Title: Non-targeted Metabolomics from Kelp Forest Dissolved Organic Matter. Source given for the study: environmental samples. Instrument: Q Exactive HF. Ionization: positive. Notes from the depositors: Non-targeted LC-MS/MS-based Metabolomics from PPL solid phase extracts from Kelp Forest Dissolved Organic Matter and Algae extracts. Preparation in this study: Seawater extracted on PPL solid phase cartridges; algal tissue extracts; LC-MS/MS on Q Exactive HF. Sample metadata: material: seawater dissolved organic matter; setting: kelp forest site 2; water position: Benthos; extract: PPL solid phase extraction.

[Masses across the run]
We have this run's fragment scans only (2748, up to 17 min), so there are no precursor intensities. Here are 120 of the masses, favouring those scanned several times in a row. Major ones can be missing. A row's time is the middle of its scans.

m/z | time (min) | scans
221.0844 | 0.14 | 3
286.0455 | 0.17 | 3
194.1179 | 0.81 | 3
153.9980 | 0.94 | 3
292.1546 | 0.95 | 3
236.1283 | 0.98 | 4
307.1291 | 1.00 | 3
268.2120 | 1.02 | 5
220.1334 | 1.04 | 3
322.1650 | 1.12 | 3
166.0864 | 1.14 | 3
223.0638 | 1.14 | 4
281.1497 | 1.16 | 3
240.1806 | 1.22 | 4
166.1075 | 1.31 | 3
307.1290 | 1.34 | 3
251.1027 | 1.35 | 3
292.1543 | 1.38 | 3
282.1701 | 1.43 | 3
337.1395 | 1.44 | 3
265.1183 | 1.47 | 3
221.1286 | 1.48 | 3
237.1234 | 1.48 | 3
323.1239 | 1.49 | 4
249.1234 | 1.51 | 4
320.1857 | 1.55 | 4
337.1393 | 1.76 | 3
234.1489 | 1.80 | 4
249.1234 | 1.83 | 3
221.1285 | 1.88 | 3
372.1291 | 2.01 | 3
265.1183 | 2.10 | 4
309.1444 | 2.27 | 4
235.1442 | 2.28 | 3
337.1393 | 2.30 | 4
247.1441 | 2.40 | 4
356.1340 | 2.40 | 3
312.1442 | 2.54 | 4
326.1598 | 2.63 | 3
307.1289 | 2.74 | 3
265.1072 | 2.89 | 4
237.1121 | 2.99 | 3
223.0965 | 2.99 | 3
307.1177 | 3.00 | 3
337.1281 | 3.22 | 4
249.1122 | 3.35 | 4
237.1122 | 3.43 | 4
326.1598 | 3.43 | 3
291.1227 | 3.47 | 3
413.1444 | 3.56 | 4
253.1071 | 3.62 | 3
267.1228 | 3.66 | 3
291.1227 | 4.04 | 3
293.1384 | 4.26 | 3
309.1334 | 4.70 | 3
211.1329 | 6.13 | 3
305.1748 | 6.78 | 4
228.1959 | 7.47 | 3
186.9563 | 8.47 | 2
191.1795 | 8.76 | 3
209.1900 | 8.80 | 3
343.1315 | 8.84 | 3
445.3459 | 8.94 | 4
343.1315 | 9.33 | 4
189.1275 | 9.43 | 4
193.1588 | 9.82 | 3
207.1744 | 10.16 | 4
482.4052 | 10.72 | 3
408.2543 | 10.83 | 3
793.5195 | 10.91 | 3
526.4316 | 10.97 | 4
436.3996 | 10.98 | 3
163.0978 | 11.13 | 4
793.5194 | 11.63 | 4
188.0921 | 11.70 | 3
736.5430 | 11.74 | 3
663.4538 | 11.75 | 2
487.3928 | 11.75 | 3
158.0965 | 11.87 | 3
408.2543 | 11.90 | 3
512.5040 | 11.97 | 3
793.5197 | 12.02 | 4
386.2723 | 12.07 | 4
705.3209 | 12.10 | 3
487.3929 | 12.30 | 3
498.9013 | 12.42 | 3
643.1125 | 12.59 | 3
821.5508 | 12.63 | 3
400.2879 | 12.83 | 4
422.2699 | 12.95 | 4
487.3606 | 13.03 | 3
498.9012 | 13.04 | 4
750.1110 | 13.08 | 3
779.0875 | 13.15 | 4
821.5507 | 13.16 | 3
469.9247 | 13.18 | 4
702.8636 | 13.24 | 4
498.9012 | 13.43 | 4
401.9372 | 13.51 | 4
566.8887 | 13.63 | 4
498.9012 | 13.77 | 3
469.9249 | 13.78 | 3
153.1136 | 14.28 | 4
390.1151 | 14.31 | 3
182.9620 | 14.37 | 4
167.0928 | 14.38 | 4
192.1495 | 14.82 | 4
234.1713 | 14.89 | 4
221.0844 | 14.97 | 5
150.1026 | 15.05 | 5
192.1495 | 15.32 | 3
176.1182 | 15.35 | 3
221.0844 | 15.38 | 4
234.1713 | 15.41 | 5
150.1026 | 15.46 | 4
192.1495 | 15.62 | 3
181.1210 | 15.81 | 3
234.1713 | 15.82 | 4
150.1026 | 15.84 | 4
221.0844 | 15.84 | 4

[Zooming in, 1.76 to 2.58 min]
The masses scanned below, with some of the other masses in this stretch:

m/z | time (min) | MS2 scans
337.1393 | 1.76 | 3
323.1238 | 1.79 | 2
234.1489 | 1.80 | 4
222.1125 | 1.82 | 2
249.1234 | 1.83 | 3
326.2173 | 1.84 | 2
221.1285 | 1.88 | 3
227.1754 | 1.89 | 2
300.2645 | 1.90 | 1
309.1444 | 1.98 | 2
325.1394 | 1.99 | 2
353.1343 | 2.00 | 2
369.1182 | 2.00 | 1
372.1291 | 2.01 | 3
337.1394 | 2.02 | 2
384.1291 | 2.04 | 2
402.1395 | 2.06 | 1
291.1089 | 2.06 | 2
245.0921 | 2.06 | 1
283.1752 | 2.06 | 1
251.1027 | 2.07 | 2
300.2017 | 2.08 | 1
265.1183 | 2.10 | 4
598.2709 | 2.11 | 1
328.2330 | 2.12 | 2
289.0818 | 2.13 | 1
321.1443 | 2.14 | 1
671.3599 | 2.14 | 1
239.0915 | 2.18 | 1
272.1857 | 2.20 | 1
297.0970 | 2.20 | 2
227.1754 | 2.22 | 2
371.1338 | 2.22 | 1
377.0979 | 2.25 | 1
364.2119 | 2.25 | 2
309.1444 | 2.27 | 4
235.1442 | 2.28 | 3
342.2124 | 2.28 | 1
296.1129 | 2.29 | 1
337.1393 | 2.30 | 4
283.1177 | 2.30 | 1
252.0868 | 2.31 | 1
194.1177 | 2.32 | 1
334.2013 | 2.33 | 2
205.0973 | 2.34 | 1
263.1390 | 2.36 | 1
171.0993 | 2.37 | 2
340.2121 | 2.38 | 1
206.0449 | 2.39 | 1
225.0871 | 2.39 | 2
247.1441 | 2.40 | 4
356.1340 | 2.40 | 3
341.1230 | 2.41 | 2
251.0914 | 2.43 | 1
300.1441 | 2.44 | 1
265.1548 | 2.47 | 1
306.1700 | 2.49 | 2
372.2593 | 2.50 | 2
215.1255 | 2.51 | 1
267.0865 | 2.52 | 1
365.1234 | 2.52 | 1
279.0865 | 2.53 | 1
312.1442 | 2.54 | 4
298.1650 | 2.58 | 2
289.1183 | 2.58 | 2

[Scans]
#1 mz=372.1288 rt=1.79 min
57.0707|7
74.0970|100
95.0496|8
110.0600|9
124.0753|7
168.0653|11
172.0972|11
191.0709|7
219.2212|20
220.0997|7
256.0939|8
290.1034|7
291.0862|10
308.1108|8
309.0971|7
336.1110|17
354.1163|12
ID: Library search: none. Formula candidates: C16H22NO9+, score 0.91. If right, neutral C16H21NO9, [M+H]+. Assuming C16H22NO9+: fragment formulas: 309.0971 C15H17O7+, 291.0862 C15H15O6+, 290.1034 C15H16NO5+, 191.0709 C11H11O3+, 172.0972 C8H14NO3+, 168.0653 C8H10NO3+, 124.0753 C7H10NO+, 110.0600 C6H8NO+, 95.0496 C6H7O+, 74.0970 C4H12N+, 57.0707 C4H9+.

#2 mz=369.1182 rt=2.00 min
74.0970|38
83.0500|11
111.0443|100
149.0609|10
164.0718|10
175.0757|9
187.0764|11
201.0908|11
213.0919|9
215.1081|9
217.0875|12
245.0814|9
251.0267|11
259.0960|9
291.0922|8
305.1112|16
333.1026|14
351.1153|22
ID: Best ion formula, uncertain: C17H21O9+.
Peak assignments: 245.0814: C14H13O4+ | 215.1081: C14H15O2+ | 213.0919: C14H13O2+ | 201.0908: C13H13O2+ | 187.0764: C12H11O2+ | 175.0757: C11H11O2+ | 149.0609: C9H9O2+ | 111.0443: C6H7O2+ | 83.0500: C5H7O+

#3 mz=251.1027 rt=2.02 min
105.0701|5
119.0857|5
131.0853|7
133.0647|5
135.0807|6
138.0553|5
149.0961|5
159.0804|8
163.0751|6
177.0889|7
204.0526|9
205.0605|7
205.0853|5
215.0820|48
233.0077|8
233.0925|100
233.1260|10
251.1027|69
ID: The ion is C12H15N2O4+.
Peak assignments: 251.1027: precursor | 233.0925: C12H13N2O3+ (H2O lost) | 215.0820: C12H11N2O2+ (2 H2O lost) | 205.0605: C10H9N2O3+ (C2H6O lost) | 163.0751: C10H11O2+ (C2H4N2O2 lost) | 159.0804: C11H11O+ (CH4N2O3 lost) | 149.0961: C10H13O+ | 138.0553: C7H8NO2+ | 135.0807: C9H11O+ | 133.0647: C9H9O+ | 131.0853: C10H11+ | 119.0857: C9H11+ | 105.0701: C8H9+

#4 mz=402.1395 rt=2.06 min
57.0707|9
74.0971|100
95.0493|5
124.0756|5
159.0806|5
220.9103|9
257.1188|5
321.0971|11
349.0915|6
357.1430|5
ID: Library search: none. Formula candidates: C17H24NO10+, score 0.86. Assuming C17H24NO10+: fragments: 321.0971 C16H17O7+, 257.1188 C16H17O3+, 159.0806 C11H11O+, 95.0493 C6H7O+, 57.0707 C4H9+.

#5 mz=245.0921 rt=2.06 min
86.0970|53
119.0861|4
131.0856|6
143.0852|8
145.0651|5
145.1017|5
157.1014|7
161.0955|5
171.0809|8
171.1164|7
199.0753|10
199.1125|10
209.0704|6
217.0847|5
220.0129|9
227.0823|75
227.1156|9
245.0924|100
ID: Best ion formula, uncertain: C13H13N2O3+.

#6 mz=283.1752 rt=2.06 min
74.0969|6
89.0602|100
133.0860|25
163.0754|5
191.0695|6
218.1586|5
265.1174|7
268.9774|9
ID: [M+H]+ of C12H26O7, probably Hexaethylene glycol, OCCOCCOCCOCCOCCOCCO. Likely class: Organooxygen compounds.
Chance of each structure for C12H26O7 [M+H]+: Hexaethylene glycol, OCCOCCOCCOCCOCCOCCO: 79% | none of these: 21%
Peak assignments: 133.0860: C6H13O3+ | 89.0602: C4H9O2+

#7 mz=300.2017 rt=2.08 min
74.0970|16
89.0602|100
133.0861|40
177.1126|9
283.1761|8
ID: Appears at about the same time as scan 6, and the two masses fit one molecule, C12H26O7, as [M+H]+ there and [M+NH4]+ here. Hexaethylene glycol, OCCOCCOCCOCCOCCOCCO; C12H26O7, [M+NH4]+. No standard was run. Likely class: Organooxygen compounds.
Chance of each structure for C12H26O7 [M+NH4]+: Hexaethylene glycol, OCCOCCOCCOCCOCCOCCO: 91% | none of these: 9%
Peak assignments: 283.1761: C12H27O7+ (NH3 lost) | 133.0861: C6H13O3+ | 89.0602: C4H9O2+

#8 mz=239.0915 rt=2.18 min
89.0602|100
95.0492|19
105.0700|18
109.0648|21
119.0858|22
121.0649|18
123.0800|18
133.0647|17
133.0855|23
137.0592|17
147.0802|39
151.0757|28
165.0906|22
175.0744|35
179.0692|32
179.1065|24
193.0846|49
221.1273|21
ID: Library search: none. Formula: undetermined. Precursor loses C2H2O3 to 165.0906. Low-mass fragments fit 151.0757 C9H11O2+, 121.0649 C8H9O+, 119.0858 C9H11+, 109.0648 C7H9O+, 105.0700 C8H9+, 95.0492 C6H7O+, 89.0602 C4H9O2+. Possible markers: 89.0602 (polyethylene glycol unit).

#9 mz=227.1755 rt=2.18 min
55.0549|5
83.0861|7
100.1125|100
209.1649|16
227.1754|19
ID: The ion is C12H23N2O2+.
Peak assignments: 227.1754: precursor | 209.1649: C12H21N2O+ (H2O lost) | 100.1125: C6H14N+ | 83.0861: C6H11+ | 55.0549: C4H7+

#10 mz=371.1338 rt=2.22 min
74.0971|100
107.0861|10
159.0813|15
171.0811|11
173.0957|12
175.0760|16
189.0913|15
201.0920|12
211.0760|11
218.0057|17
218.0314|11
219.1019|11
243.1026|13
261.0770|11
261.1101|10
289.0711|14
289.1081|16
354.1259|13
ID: Best ion formula, uncertain: C17H23O9+.
Peak assignments: 289.1081: C16H17O5+ | 289.0711: C15H13O6+ | 261.0770: C14H13O5+ | 243.1026: C15H15O3+ | 219.1019: C13H15O3+ | 218.0057: C7H6O8+• | 211.0760: C14H11O2+ | 201.0920: C13H13O2+ | 189.0913: C12H13O2+ | 175.0760: C11H11O2+ | 173.0957: C12H13O+ | 171.0811: C12H11O+ | 159.0813: C11H11O+ | 107.0861: C8H11+

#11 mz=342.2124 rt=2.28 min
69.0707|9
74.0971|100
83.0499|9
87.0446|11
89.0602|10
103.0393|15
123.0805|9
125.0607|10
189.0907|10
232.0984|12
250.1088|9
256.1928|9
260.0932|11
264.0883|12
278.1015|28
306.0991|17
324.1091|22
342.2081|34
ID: Best ion formula, uncertain: C14H32NO8+. The call may need more than this one scan.
Peak assignments: 125.0607: C7H9O2+ | 123.0805: C8H11O+ | 103.0393: C4H7O3+ | 89.0602: C4H9O2+ | 87.0446: C4H7O2+ | 83.0499: C5H7O+ | 69.0707: C5H9+

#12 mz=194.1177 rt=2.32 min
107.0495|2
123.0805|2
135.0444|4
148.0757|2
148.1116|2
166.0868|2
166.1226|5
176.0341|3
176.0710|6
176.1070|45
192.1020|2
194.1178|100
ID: The ion is C11H16NO2+.
Peak assignments: 194.1178: precursor | 176.1070: C11H14NO+ (H2O lost) | 166.1226: C10H16NO+ (CO lost) | 166.0868: C9H12NO2+ (C2H4 lost) | 148.1116: C10H14N+ (CH2O2 lost) | 148.0757: C9H10NO+ (C2H6O lost) | 135.0444: C8H7O2+ (C3H9N lost) | 123.0805: C8H11O+ (C3H5NO lost) | 107.0495: C7H7O+ (C4H9NO lost)

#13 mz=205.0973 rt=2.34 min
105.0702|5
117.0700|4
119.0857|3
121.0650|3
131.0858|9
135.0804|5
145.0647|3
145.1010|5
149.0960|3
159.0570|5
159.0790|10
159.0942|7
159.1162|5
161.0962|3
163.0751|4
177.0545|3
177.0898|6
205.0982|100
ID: Best ion formula, uncertain: C11H13N2O2+.
Peak assignments: 205.0982: precursor | 163.0751: C10H11O2+ (CH2N2 lost) | 149.0960: C10H13O+ (CN2O lost) | 145.0647: C10H9O+ (CH4N2O lost) | 135.0804: C9H11O+ (C2H2N2O lost) | 131.0858: C10H11+ (CH2N2O2 lost) | 121.0650: C8H9O+ (C3H4N2O lost) | 119.0857: C9H11+ (C2H2N2O2 lost) | 117.0700: C9H9+ (C2H4N2O2 lost) | 105.0702: C8H9+

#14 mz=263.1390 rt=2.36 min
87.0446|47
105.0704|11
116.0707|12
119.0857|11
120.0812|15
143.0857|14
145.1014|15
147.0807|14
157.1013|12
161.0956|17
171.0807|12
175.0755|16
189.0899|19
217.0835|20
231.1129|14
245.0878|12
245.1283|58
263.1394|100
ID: C14H19N2O3+; most likely C14H18N2O3 as [M+H]+. No structure assigned.
Peak assignments: 263.1394: precursor | 245.1283: C14H17N2O2+ (H2O lost) | 231.1129: C13H15N2O2+ (CH4O lost) | 175.0755: C11H11O2+ (C3H8N2O lost) | 171.0807: C12H11O+ (C2H8N2O2 lost) | 161.0956: C11H13O+ | 157.1013: C12H13+ | 147.0807: C10H11O+ | 145.1014: C11H13+ | 143.0857: C11H11+ | 120.0812: C8H10N+ | 119.0857: C9H11+ | 116.0707: C5H10NO2+ | 105.0704: C8H9+ | 87.0446: C4H7O2+

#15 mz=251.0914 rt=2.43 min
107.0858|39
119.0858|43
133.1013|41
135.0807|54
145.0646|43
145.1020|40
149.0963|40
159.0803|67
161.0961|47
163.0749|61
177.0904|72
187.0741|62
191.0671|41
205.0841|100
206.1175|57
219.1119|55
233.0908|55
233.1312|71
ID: Best ion formula, uncertain: C13H15O5+. The call may need more than this one scan.
Peak assignments: 163.0749: C10H11O2+ (C3H4O3 lost) | 161.0961: C11H13O+ (C2H2O4 lost) | 159.0803: C11H11O+ (C2H4O4 lost) | 149.0963: C10H13O+ | 145.1020: C11H13+ | 145.0646: C10H9O+ | 135.0807: C9H11O+ | 133.1013: C10H13+ | 119.0858: C9H11+ | 107.0858: C8H11+

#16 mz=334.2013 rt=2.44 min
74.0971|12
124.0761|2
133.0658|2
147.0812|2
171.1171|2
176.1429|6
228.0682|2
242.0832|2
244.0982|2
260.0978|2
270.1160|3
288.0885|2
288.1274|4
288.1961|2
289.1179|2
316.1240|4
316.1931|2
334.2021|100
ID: The ion is C19H28NO4+.

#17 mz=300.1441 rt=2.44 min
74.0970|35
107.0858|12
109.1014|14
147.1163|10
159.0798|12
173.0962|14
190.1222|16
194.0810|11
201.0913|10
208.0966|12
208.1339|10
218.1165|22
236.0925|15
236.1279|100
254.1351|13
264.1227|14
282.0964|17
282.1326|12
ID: C14H22NO6+; most likely C14H21NO6 as [M+H]+. No structure assigned.
Peak assignments: 236.1279: C13H18NO3+ (CH2O2 + H2O lost) | 236.0925: C12H14NO4+ | 208.1339: C12H18NO2+ (C2H4O4 lost) | 208.0966: C11H14NO3+ (C3H8O3 lost) | 201.0913: C13H13O2+ | 194.0810: C10H12NO3+ | 190.1222: C12H16NO+ | 173.0962: C12H13O+ | 147.1163: C11H15+ | 109.1014: C8H13+ | 107.0858: C8H11+ | 74.0970: C4H12N+

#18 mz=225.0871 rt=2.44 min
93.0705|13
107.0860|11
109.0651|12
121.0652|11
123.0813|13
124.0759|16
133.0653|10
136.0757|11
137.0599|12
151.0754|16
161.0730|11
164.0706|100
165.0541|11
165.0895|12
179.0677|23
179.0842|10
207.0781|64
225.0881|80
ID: C10H13N2O4+; most likely C10H12N2O4 as [M+H]+. No structure assigned.
Peak assignments: 225.0881: precursor | 165.0541: C9H9O3+ (CH4N2O lost) | 164.0706: C9H10NO2+ (CH3NO2 lost) | 151.0754: C9H11O2+ (CH2N2O2 lost) | 137.0599: C8H9O2+ (C2H4N2O2 lost) | 136.0757: C8H10NO+ (C2H3NO3 lost) | 133.0653: C9H9O+ (CH4N2O3 lost) | 124.0759: C7H10NO+ | 123.0813: C8H11O+ | 121.0652: C8H9O+ | 109.0651: C7H9O+ | 107.0860: C8H11+ | 93.0705: C7H9+

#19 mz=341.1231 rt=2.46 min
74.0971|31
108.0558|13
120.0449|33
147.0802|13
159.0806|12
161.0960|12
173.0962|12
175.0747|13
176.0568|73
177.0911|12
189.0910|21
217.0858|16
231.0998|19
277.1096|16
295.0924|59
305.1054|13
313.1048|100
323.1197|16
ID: Best ion formula, uncertain: C16H21O8+. This scan alone may not settle the call. Much of the strong signal is not assigned to this ion.

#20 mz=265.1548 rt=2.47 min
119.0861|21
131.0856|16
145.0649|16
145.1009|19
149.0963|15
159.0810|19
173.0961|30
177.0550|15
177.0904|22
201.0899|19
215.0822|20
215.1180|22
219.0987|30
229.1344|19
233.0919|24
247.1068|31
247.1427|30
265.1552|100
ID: Best ion formula, uncertain: C14H21N2O3+. This scan alone may not settle the call.
Peak assignments: 265.1552: precursor | 229.1344: C14H17N2O+ (2 H2O lost) | 215.1180: C13H15N2O+ | 177.0550: C10H9O3+ (C4H12N2 lost) | 173.0961: C12H13O+ (C2H8N2O2 lost) | 159.0810: C11H11O+ | 149.0963: C10H13O+ | 145.1009: C11H13+ | 145.0649: C10H9O+ | 131.0856: C10H11+ | 119.0861: C9H11+

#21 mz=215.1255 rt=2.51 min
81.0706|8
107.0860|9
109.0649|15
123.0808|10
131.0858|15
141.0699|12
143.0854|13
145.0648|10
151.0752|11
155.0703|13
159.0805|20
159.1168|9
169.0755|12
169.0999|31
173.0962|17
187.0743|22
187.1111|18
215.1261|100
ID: Best ion formula, uncertain: C9H20NaO4+. This ion alone may not settle the call.

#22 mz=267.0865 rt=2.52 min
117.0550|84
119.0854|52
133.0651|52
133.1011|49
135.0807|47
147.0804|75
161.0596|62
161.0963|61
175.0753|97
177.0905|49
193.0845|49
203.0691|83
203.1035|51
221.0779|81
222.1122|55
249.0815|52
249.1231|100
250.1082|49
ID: The ion is C13H15O6+.
Peak assignments: 177.0905: C11H13O2+ (C2H2O4 lost) | 175.0753: C11H11O2+ (C2H4O4 lost) | 161.0963: C11H13O+ | 161.0596: C10H9O2+ | 147.0804: C10H11O+ | 135.0807: C9H11O+ | 133.1011: C10H13+ | 133.0651: C9H9O+ | 119.0854: C9H11+ | 117.0550: C5H9O3+

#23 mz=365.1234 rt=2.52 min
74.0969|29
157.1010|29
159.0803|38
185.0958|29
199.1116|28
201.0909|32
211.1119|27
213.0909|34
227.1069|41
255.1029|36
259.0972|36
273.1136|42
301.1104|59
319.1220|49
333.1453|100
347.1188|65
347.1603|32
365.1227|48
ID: C18H21O8+; most likely C18H20O8 as [M+H]+. No structure assigned.
Chance of each structure for C18H20O8 [M+H]+: CC(O)C1OC(=O)C=C2C3(C)C4OC4C(O)C4(C)C(=O)OC(C43)C3OC213: 10% | none of these: 90%
Peak assignments: 365.1227: precursor | 273.1136: C16H17O4+ (C2H4O4 lost) | 259.0972: C15H15O4+ | 255.1029: C16H15O3+ | 227.1069: C15H15O2+ | 213.0909: C14H13O2+ | 211.1119: C15H15O+ | 201.0909: C13H13O2+ | 199.1116: C14H15O+ | 185.0958: C13H13O+ | 159.0803: C11H11O+ | 157.1010: C12H13+

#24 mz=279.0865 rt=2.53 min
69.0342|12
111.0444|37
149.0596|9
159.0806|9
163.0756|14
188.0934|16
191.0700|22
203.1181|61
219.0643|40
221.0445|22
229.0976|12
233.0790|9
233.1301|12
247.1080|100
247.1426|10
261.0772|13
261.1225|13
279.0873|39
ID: The ion is C14H15O6+. This scan alone may not settle the call.

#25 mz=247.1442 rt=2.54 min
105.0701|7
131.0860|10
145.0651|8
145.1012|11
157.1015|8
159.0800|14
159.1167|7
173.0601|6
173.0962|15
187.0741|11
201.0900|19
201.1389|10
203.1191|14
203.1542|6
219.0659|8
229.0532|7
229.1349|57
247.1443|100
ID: The ion is C14H19N2O2+.
Peak assignments: 247.1443: precursor | 229.1349: C14H17N2O+ (H2O lost) | 203.1542: C13H19N2+ (CO2 lost) | 203.1191: C12H15N2O+ (C2H4O lost) | 201.1389: C13H17N2+ (CH2O2 lost) | 173.0962: C12H13O+ (C2H6N2O lost) | 173.0601: C11H9O2+ (C3H10N2 lost) | 159.1167: C12H15+ (C2H4N2O2 lost) | 159.0800: C11H11O+ (C3H8N2O lost) | 157.1015: C12H13+ (C2H6N2O2 lost) | 145.1012: C11H13+ | 145.0651: C10H9O+ | 131.0860: C10H11+ | 105.0701: C8H9+

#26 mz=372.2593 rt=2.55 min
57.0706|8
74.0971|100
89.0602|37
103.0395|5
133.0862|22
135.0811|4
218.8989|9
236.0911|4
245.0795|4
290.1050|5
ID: Best ion formula, uncertain: C16H38NO8+.
Peak assignments: 135.0811: C9H11O+ | 133.0862: C6H13O3+ | 103.0395: C4H7O3+ | 89.0602: C4H9O2+ | 57.0706: C4H9+

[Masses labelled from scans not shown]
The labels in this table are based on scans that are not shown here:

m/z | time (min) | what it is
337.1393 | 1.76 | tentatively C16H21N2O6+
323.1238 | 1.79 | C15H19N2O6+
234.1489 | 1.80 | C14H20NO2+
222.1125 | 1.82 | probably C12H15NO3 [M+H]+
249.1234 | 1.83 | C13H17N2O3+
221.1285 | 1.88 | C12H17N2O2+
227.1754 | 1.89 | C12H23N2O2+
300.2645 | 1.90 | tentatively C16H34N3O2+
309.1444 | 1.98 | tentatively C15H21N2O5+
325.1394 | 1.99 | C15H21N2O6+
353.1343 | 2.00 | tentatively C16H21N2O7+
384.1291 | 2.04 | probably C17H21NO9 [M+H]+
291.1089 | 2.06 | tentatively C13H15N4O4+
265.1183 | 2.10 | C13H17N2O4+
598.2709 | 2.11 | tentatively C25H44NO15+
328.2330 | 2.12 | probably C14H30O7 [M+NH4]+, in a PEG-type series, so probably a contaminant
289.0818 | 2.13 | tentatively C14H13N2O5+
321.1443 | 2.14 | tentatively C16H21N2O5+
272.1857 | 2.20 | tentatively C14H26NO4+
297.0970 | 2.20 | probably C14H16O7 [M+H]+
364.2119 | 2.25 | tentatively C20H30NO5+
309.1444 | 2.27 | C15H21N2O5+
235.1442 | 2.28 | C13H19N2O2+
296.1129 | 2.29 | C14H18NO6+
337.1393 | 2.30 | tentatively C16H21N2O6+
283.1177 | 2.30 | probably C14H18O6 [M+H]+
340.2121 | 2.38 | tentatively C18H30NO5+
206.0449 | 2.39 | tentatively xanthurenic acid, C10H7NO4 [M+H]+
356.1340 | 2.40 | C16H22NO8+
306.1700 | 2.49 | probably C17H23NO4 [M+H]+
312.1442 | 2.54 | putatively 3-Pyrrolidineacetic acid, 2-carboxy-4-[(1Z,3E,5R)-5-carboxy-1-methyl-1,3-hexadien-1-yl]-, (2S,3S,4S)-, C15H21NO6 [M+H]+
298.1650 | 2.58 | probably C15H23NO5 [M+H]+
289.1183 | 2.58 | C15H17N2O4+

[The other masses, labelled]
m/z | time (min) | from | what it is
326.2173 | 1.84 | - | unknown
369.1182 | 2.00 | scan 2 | tentatively C17H21O9+
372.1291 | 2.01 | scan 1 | unknown
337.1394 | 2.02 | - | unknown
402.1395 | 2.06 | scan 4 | unknown
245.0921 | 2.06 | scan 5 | tentatively C13H13N2O3+
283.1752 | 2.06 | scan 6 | likely Hexaethylene glycol, C12H26O7 [M+H]+, usually a lab contaminant
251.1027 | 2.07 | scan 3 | C12H15N2O4+
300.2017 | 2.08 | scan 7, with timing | probably [M+NH4]+ of the molecule that gives 283.1752 (likely Hexaethylene glycol), usually a lab contaminant
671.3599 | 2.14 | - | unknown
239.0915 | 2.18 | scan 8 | unknown
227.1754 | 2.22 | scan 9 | C12H23N2O2+
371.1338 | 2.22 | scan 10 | tentatively C17H23O9+
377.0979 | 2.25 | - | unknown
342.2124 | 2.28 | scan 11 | tentatively C14H32NO8+
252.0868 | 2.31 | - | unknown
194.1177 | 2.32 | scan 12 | C11H16NO2+
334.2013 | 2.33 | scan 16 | probably C19H28NO4+
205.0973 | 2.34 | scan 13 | tentatively C11H13N2O2+
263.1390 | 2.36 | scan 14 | probably C14H18N2O3 [M+H]+
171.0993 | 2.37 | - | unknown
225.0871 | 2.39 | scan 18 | probably C10H12N2O4 [M+H]+
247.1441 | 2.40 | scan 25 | C14H19N2O2+
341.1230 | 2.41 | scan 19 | tentatively C16H21O8+ (the spectrum may be mixed)
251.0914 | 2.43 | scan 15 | tentatively C13H15O5+
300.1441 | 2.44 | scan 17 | probably C14H21NO6 [M+H]+
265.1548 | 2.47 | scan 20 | tentatively C14H21N2O3+
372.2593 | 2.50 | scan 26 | tentatively C16H38NO8+, in a PEG-type series, so probably a contaminant
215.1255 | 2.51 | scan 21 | tentatively C9H20NaO4+
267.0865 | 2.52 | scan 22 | C13H15O6+
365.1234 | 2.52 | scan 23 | probably C18H20O8 [M+H]+
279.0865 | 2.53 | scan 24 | probably C14H15O6+

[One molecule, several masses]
- At 2.06 min, 2 masses probably come from one molecule, likely Hexaethylene glycol (C12H26O7), usually a lab contaminant: 283.1752 [M+H]+ and 300.2017 [M+NH4]+.